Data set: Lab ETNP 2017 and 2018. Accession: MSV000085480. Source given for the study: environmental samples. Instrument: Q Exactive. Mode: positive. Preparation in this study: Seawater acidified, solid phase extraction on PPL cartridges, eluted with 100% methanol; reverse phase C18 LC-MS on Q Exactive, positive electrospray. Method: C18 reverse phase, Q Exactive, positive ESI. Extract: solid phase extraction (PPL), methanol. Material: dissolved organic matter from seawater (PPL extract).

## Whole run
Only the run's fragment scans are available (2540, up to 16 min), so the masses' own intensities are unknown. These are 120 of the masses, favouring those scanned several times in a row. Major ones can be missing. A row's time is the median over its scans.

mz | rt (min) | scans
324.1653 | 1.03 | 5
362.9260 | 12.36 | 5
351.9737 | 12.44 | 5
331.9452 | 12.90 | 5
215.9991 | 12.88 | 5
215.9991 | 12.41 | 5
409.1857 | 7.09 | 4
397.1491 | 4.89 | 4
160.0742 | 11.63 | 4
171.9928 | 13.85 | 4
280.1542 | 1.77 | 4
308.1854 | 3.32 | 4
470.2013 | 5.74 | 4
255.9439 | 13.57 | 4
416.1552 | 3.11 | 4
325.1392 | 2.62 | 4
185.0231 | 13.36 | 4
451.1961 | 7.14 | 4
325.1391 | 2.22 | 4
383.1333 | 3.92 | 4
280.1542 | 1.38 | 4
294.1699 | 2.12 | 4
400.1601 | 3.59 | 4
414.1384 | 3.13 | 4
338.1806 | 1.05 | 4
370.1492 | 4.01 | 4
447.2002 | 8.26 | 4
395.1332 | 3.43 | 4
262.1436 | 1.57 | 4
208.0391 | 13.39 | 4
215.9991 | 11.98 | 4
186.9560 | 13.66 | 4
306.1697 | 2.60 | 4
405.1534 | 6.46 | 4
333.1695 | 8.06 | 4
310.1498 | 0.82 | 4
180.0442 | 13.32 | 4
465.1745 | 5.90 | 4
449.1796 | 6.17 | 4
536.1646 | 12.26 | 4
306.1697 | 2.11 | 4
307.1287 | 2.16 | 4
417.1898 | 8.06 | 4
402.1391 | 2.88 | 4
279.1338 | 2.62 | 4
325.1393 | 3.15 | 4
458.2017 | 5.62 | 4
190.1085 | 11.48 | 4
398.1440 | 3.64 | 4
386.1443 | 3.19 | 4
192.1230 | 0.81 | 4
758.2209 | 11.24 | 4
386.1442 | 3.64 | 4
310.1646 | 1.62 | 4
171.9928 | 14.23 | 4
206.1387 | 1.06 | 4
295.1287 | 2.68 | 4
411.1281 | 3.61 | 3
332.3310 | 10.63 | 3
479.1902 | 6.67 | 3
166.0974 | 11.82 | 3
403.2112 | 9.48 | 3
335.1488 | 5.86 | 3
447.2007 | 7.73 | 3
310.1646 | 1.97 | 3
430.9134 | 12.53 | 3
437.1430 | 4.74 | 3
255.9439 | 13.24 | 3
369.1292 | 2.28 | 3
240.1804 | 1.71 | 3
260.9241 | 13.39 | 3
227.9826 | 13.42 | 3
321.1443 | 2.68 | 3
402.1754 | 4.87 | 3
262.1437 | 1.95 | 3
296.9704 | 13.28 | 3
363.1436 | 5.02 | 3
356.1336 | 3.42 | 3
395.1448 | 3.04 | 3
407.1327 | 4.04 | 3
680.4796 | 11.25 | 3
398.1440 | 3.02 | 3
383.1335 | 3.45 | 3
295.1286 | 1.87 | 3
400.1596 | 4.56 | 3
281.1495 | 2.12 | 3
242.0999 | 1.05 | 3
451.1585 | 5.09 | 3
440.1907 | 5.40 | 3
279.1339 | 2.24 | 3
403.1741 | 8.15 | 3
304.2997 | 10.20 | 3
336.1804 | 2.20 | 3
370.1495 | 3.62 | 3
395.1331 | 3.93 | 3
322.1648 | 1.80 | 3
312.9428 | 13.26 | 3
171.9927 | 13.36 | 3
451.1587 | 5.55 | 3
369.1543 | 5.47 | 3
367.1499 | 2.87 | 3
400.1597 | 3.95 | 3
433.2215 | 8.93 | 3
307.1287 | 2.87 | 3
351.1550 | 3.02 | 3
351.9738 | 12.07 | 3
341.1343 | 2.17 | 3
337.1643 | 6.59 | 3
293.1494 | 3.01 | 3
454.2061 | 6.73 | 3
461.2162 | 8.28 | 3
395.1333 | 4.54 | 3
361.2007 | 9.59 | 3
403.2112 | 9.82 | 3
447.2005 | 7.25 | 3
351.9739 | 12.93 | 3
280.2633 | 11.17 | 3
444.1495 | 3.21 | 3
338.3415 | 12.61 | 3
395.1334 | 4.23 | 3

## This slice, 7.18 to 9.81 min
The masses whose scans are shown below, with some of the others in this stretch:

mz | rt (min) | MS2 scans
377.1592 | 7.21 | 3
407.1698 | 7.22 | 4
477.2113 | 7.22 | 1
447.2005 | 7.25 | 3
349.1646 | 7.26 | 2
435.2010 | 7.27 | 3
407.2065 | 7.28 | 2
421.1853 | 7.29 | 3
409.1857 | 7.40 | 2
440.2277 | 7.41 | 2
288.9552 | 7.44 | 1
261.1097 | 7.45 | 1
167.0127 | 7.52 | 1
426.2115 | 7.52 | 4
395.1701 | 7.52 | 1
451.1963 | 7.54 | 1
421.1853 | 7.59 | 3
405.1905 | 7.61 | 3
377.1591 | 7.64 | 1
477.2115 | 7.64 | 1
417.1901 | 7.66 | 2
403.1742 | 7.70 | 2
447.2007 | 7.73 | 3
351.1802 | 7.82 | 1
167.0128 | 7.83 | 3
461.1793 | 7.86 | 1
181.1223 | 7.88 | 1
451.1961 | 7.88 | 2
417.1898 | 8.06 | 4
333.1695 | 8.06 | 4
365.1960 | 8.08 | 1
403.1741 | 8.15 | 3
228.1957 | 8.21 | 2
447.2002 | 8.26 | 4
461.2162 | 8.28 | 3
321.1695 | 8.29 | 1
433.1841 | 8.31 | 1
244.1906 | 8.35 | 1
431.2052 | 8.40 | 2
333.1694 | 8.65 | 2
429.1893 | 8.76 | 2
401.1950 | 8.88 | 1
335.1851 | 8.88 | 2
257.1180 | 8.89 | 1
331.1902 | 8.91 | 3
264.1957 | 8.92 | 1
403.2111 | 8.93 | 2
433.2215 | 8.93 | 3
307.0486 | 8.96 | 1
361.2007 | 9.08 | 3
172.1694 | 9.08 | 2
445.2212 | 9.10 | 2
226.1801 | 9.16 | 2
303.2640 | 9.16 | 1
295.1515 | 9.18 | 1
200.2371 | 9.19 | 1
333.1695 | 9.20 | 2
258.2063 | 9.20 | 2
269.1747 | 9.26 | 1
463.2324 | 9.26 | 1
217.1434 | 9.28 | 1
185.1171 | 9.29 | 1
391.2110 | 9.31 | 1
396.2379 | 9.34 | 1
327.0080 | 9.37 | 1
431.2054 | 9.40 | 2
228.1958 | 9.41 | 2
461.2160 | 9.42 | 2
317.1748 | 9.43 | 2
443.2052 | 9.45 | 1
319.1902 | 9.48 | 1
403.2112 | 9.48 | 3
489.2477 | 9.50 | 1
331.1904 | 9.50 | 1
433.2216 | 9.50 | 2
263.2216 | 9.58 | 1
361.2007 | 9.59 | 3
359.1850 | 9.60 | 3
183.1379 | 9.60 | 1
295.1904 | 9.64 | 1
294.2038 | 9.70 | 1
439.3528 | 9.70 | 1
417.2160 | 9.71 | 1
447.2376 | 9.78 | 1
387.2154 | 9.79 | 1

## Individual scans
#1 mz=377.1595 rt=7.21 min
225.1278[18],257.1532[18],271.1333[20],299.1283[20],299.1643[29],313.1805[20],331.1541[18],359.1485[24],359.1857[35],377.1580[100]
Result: Composition C20H25O7+; not identified further. Possibly formed in the source.
Peak assignments: 377.1580 precursor; 359.1485 C20H23O6+; 331.1541 C19H23O5+; 299.1643 C19H23O3+; 299.1283 C18H19O4+; 271.1333 C17H19O3+; 257.1532 C17H21O2+; 225.1278 C16H17O+

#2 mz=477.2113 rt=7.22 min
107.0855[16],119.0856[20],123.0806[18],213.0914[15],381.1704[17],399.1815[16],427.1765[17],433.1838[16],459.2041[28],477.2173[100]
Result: Best ion formula, uncertain: C25H33O9+.
Peak assignments: 477.2173 precursor; 381.1704 C23H25O5+; 213.0914 C14H13O2+; 123.0806 C8H11O+; 119.0856 C9H11+; 107.0855 C8H11+

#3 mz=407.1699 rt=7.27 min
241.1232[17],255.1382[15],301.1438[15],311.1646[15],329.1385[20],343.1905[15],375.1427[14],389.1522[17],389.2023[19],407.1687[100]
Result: Ion C21H27O8+, likely [M+H]+ of C21H26O8; structure open.
Peak assignments: 407.1687 precursor; 375.1427 C20H23O7+; 329.1385 C19H21O5+; 311.1646 C20H23O3+; 301.1438 C18H21O4+; 255.1382 C17H19O2+; 241.1232 C16H17O2+

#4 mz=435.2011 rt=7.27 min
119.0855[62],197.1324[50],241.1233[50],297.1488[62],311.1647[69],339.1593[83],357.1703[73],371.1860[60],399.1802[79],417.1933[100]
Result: Ion C23H31O8+, likely [M+H]+ of C23H30O8; structure open.
Peak assignments: 399.1802 C23H27O6+; 371.1860 C22H27O5+; 357.1703 C21H25O5+; 339.1593 C21H23O4+; 311.1647 C20H23O3+; 297.1488 C19H21O3+; 241.1233 C16H17O2+; 197.1324 C15H17+; 119.0855 C9H11+

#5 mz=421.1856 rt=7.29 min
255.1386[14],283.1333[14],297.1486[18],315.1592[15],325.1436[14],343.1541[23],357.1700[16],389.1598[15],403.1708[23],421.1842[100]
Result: Ion C22H29O8+, likely [M+H]+ of C22H28O8; structure open.
Peak assignments: 421.1842 precursor; 389.1598 C21H25O7+; 357.1700 C21H25O5+; 343.1541 C20H23O5+; 325.1436 C20H21O4+; 315.1592 C19H23O4+; 297.1486 C19H21O3+; 283.1333 C18H19O3+; 255.1386 C17H19O2+

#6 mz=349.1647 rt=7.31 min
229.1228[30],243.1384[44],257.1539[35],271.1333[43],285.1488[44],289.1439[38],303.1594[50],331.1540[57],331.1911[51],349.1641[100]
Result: Ion C19H25O6+, likely [M+H]+ of C19H24O6; structure open.
Peak assignments: 349.1641 precursor; 331.1540 C19H23O5+; 303.1594 C18H23O4+; 289.1439 C17H21O4+; 285.1488 C18H21O3+; 271.1333 C17H19O3+; 257.1539 C17H21O2+; 243.1384 C16H19O2+; 229.1228 C15H17O2+

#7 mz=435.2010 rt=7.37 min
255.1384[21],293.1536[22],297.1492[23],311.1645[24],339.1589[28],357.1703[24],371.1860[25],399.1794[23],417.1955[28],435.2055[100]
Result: Ion C23H31O8+, likely [M+H]+ of C23H30O8; structure open.
Peak assignments: 435.2055 precursor; 399.1794 C23H27O6+; 371.1860 C22H27O5+; 357.1703 C21H25O5+; 339.1589 C21H23O4+; 311.1645 C20H23O3+; 297.1492 C19H21O3+; 293.1536 C20H21O2+; 255.1384 C17H19O2+

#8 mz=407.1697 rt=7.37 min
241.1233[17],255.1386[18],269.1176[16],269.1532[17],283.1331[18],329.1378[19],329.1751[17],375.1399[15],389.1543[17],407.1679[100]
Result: Ion C21H27O8+, likely [M+H]+ of C21H26O8; structure open.
Peak assignments: 407.1679 precursor; 329.1751 C20H25O4+; 329.1378 C19H21O5+; 283.1331 C18H19O3+; 269.1532 C18H21O2+; 269.1176 C17H17O3+; 255.1386 C17H19O2+

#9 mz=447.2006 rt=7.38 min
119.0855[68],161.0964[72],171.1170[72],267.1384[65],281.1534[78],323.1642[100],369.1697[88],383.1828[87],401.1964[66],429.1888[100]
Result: Ion C24H31O8+, likely [M+H]+ of C24H30O8; structure open.
Peak assignments: 401.1964 C23H29O6+; 369.1697 C22H25O5+; 323.1642 C21H23O3+; 281.1534 C19H21O2+; 267.1384 C18H19O2+; 171.1170 C13H15+; 161.0964 C11H13O+; 119.0855 C9H11+

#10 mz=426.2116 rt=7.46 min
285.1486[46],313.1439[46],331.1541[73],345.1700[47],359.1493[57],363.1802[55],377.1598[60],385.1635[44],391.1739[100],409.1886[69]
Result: Ion C21H32NO8+, likely [M+NH4]+ of C21H28O8; structure open.
Peak assignments: 377.1598 C20H25O7+; 363.1802 C20H27O6+; 359.1493 C20H23O6+; 345.1700 C20H25O5+; 331.1541 C19H23O5+; 313.1439 C19H21O4+; 285.1486 C18H21O3+

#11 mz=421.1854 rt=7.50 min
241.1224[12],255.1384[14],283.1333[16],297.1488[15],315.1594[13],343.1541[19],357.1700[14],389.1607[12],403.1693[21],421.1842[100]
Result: Ion C22H29O8+, likely [M+H]+ of C22H28O8; structure open.
Peak assignments: 421.1842 precursor; 357.1700 C21H25O5+; 343.1541 C20H23O5+; 315.1594 C19H23O4+; 297.1488 C19H21O3+; 283.1333 C18H19O3+; 255.1384 C17H19O2+; 241.1224 C16H17O2+

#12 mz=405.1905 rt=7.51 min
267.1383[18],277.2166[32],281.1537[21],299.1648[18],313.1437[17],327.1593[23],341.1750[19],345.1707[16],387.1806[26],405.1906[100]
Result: Composition C22H29O7+; not identified further.
Peak assignments: 405.1906 precursor; 387.1806 C22H27O6+; 345.1707 C20H25O5+; 341.1750 C21H25O4+; 327.1593 C20H23O4+; 313.1437 C19H21O4+; 299.1648 C19H23O3+; 281.1537 C19H21O2+; 267.1383 C18H19O2+

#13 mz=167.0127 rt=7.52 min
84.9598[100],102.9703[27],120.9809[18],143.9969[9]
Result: Likely inorganic or metal-containing ion.

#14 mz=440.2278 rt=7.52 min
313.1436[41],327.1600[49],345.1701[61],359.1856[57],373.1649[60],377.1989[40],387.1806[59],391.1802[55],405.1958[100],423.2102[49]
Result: Ion C22H34NO8+, likely [M+NH4]+ of C22H30O8; structure open.
Peak assignments: 387.1806 C22H27O6+; 373.1649 C21H25O6+; 359.1856 C21H27O5+; 345.1701 C20H25O5+; 327.1600 C20H23O4+; 313.1436 C19H21O4+

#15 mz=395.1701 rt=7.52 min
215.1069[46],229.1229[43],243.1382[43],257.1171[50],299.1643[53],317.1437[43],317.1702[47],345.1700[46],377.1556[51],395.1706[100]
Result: Ion C20H27O8+, likely [M+H]+ of C20H26O8; structure open.
Peak assignments: 395.1706 precursor; 299.1643 C19H23O3+; 257.1171 C16H17O3+; 243.1382 C16H19O2+; 229.1229 C15H17O2+; 215.1069 C14H15O2+

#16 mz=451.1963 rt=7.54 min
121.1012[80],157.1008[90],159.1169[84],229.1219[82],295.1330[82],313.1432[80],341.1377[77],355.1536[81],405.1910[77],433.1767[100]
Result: Best ion formula, uncertain: C23H31O9+.
Peak assignments: 405.1910 C22H29O7+; 355.1536 C21H23O5+; 341.1377 C20H21O5+; 313.1432 C19H21O4+; 229.1219 C15H17O2+; 159.1169 C12H15+; 157.1008 C12H13+; 121.1012 C9H13+

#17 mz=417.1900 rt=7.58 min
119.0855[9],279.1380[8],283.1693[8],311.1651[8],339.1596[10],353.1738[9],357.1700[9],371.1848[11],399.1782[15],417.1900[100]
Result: Composition C23H29O7+; not identified further.
Peak assignments: 417.1900 precursor; 371.1848 C22H27O5+; 357.1700 C21H25O5+; 353.1738 C22H25O4+; 339.1596 C21H23O4+; 311.1651 C20H23O3+; 283.1693 C19H23O2+; 279.1380 C19H19O2+; 119.0855 C9H11+

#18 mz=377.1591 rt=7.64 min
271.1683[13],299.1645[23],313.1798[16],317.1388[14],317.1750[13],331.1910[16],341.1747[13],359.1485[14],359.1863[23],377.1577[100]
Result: Composition C20H25O7+; not identified further. Possibly formed in the source.
Peak assignments: 377.1577 precursor; 359.1485 C20H23O6+; 317.1388 C18H21O5+; 299.1645 C19H23O3+; 271.1683 C18H23O2+

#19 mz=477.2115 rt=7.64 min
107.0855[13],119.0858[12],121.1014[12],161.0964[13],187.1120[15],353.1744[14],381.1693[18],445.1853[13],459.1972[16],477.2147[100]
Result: Ion C25H33O9+, likely [M+H]+ of C25H32O9; structure open.
Peak assignments: 477.2147 precursor; 445.1853 C24H29O8+; 381.1693 C23H25O5+; 353.1744 C22H25O4+; 187.1120 C13H15O+; 161.0964 C11H13O+; 121.1014 C9H13+; 119.0858 C9H11+; 107.0855 C8H11+

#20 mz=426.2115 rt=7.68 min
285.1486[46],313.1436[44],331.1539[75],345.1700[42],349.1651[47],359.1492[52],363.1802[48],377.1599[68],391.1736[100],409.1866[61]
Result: Ion C21H32NO8+, likely [M+NH4]+ of C21H28O8; structure open.
Peak assignments: 409.1866 C21H29O8+; 377.1599 C20H25O7+; 363.1802 C20H27O6+; 359.1492 C20H23O6+; 349.1651 C19H25O6+; 345.1700 C20H25O5+; 331.1539 C19H23O5+; 313.1436 C19H21O4+; 285.1486 C18H21O3+

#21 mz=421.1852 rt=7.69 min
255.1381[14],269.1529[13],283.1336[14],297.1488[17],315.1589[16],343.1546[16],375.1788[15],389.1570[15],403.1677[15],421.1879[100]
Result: Ion C22H29O8+, likely [M+H]+ of C22H28O8; structure open.
Peak assignments: 421.1879 precursor; 343.1546 C20H23O5+; 315.1589 C19H23O4+; 297.1488 C19H21O3+; 283.1336 C18H19O3+; 269.1529 C18H21O2+; 255.1381 C17H19O2+

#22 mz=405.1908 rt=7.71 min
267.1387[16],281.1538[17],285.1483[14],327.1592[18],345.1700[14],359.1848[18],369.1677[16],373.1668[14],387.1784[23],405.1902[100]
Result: Ion C22H29O7+, likely [M+H]+ of C22H28O7; structure open.
Peak assignments: 405.1902 precursor; 359.1848 C21H27O5+; 345.1700 C20H25O5+; 327.1592 C20H23O4+; 285.1483 C18H21O3+; 281.1538 C19H21O2+; 267.1387 C18H19O2+

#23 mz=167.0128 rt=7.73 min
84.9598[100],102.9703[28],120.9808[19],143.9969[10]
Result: Likely inorganic or metal-containing ion.

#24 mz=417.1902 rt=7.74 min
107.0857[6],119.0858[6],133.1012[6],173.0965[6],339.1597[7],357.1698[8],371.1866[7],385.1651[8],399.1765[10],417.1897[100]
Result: Composition C23H29O7+; not identified further.
Peak assignments: 417.1897 precursor; 385.1651 C22H25O6+; 357.1698 C21H25O5+; 339.1597 C21H23O4+; 173.0965 C12H13O+; 133.1012 C10H13+; 119.0858 C9H11+; 107.0857 C8H11+

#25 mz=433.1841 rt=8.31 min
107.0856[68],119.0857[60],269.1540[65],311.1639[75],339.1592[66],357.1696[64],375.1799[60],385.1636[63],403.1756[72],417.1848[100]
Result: Best ion formula, uncertain: C23H29O8+. A better scan would help confirm this.
Peak assignments: 403.1756 C22H27O7+; 385.1636 C22H25O6+; 375.1799 C21H27O6+; 357.1696 C21H25O5+; 339.1592 C21H23O4+; 311.1639 C20H23O3+; 269.1540 C18H21O2+; 119.0857 C9H11+; 107.0856 C8H11+
Structure candidates for C23H28O8 [M+H]+, most likely first: COC(=O)C1=CCC23CCC(C(C)(C=CC=C(C)C(=O)O)OC2=O)C3(C(=O)OC)CC1: 22%; COC(=O)C1c2ccoc2CC2C1C(OC(C)=O)C1OC3CC(C)(C)C1(O3)C2(C)C=O: 8%; sethukarailide, C=C(C)C1CCC2(O)C(=O)OC(CC(C)=Cc3cc(C(=O)OC)c(o3)C1)C2OC(C)=O: 3%; none of these: 67%

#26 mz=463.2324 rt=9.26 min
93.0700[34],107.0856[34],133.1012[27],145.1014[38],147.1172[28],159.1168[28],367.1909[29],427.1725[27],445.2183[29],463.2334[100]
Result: Composition C25H35O8+; not identified further.
Peak assignments: 463.2334 precursor; 367.1909 C23H27O4+; 159.1168 C12H15+; 147.1172 C11H15+; 145.1014 C11H13+; 133.1012 C10H13+; 107.0856 C8H11+; 93.0700 C7H9+

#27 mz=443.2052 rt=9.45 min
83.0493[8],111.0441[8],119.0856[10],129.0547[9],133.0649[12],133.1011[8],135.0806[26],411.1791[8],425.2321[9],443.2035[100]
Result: Best ion formula, uncertain: C23H32NaO7+. Another ion of the same compound would help confirm this.
Peak assignments: 443.2035 precursor; 135.0806 C9H11O+; 133.1011 C10H13+; 133.0649 C9H9O+; 129.0547 C6H9O3+; 119.0856 C9H11+; 111.0441 C6H7O2+; 83.0493 C5H7O+

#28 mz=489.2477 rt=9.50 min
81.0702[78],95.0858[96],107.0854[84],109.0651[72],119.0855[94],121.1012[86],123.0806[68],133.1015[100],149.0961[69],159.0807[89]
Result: Best ion formula, uncertain: C27H37O8+.
Peak assignments: 159.0807 C11H11O+; 149.0961 C10H13O+; 133.1015 C10H13+; 123.0806 C8H11O+; 121.1012 C9H13+; 119.0855 C9H11+; 109.0651 C7H9O+; 107.0854 C8H11+; 95.0858 C7H11+; 81.0702 C6H9+

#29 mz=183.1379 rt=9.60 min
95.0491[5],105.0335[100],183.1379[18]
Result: Best ion formula, uncertain: C11H19O2+. A better scan would help confirm this. Some main peaks are unassigned, so the spectrum may be mixed.

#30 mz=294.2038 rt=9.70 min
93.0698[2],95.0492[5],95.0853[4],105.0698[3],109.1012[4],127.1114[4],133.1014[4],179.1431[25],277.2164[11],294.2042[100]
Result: Ion C15H29NNaO3+, likely [M+Na]+ of C15H29NO3; structure open. Another ion of the same compound would help confirm this.
Peak assignments: 294.2042 precursor; 179.1431 C12H19O+; 133.1014 C10H13+; 127.1114 C8H15O+; 109.1012 C8H13+; 105.0698 C8H9+; 95.0853 C7H11+; 95.0492 C6H7O+; 93.0698 C7H9+

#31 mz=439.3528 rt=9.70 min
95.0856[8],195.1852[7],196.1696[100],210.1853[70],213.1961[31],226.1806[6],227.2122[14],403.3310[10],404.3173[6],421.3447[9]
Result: Composition C25H47N2O4+; not identified further.
Peak assignments: 403.3310 C25H43N2O2+; 227.2122 C13H27N2O+; 226.1806 C13H24NO2+; 213.1961 C12H25N2O+; 210.1853 C13H24NO+; 196.1696 C12H22NO+; 195.1852 C12H23N2+; 95.0856 C7H11+

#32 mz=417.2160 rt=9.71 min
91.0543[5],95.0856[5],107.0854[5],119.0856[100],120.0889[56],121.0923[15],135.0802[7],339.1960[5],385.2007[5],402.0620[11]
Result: Low-mass fragments fit 135.0802 C9H11O+, 119.0856 C9H11+, 107.0854 C8H11+, 95.0856 C7H11+, 91.0543 C7H7+.

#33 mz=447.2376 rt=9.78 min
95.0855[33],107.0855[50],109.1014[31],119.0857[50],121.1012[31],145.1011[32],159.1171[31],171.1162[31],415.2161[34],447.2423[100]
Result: Composition C25H35O7+; not identified further.
Peak assignments: 447.2423 precursor; 171.1162 C13H15+; 159.1171 C12H15+; 145.1011 C11H13+; 121.1012 C9H13+; 119.0857 C9H11+; 109.1014 C8H13+; 107.0855 C8H11+; 95.0855 C7H11+

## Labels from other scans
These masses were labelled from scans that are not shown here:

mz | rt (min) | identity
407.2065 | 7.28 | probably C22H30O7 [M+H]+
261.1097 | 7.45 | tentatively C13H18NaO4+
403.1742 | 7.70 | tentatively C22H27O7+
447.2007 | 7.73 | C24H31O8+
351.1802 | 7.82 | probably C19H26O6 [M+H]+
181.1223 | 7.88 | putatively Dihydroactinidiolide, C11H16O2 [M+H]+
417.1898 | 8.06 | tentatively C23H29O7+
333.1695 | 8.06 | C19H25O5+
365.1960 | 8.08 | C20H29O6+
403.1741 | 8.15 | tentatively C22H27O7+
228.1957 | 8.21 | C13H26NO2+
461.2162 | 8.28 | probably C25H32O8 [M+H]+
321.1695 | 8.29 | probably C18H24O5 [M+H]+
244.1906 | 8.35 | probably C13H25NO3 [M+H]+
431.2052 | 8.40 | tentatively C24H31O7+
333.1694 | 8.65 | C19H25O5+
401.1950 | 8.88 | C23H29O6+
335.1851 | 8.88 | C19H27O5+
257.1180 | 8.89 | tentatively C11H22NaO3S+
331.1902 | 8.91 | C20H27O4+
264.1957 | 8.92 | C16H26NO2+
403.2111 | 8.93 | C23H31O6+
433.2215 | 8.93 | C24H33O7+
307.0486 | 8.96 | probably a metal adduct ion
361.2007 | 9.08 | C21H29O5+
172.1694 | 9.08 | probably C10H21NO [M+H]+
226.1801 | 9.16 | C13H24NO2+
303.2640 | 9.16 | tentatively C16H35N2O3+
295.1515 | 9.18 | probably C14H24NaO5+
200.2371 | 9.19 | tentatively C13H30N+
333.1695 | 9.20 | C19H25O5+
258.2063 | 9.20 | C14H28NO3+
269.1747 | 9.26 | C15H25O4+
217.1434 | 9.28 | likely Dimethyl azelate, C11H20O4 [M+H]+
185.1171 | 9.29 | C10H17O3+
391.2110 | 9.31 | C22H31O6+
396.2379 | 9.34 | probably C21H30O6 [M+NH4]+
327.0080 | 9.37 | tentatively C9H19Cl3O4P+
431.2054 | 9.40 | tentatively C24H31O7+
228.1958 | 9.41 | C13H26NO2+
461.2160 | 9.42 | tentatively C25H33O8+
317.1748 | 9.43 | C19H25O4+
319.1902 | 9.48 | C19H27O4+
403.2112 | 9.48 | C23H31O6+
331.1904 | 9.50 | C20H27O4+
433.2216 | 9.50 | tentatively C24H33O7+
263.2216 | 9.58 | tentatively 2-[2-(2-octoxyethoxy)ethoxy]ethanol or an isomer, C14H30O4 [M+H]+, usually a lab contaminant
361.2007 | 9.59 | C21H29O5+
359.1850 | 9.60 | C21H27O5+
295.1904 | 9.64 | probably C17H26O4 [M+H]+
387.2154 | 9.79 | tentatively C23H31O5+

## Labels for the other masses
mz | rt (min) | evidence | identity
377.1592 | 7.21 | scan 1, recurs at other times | C20H25O7+ (perhaps background, or a peak's tail)
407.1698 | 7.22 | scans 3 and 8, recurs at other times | probably C21H26O8 [M+H]+ (perhaps background, or a peak's tail)
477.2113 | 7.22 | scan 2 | tentatively C25H33O9+
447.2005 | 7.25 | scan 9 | probably C24H30O8 [M+H]+
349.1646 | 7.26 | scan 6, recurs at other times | probably C19H24O6 [M+H]+ (perhaps background, or a peak's tail)
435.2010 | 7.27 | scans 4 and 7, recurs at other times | probably C23H30O8 [M+H]+ (perhaps background, or a peak's tail)
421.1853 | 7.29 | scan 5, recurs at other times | probably C22H28O8 [M+H]+ (perhaps background, or a peak's tail)
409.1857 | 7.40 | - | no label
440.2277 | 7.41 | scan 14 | probably C22H30O8 [M+NH4]+
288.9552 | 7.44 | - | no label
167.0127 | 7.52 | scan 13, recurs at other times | probably an inorganic or metal-containing ion (perhaps background, or a peak's tail)
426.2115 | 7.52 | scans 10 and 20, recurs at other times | probably C21H28O8 [M+NH4]+ (perhaps background, or a peak's tail)
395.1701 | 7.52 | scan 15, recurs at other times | probably C20H26O8 [M+H]+ (perhaps background, or a peak's tail)
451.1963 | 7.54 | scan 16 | tentatively C23H31O9+
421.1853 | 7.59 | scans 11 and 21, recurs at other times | probably C22H28O8 [M+H]+ (perhaps background, or a peak's tail)
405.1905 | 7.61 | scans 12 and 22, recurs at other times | probably C22H28O7 [M+H]+ (perhaps background, or a peak's tail)
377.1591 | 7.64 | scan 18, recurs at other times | C20H25O7+ (perhaps background, or a peak's tail)
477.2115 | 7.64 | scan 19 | probably C25H32O9 [M+H]+
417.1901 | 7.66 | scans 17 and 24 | C23H29O7+
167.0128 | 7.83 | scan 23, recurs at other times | probably an inorganic or metal-containing ion (perhaps background, or a peak's tail)
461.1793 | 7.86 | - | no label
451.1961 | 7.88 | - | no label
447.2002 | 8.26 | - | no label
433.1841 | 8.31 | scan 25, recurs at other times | tentatively C23H29O8+ (perhaps background, or a peak's tail)
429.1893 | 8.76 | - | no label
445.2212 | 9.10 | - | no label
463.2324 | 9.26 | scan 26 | C25H35O8+
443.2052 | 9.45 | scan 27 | tentatively C23H32NaO7+
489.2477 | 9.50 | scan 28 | tentatively C27H37O8+
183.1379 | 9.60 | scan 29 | tentatively C11H19O2+ (the spectrum may be mixed)
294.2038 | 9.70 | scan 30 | probably C15H29NO3 [M+Na]+
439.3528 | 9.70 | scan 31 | C25H47N2O4+
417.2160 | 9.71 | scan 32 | no label
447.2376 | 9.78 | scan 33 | C25H35O7+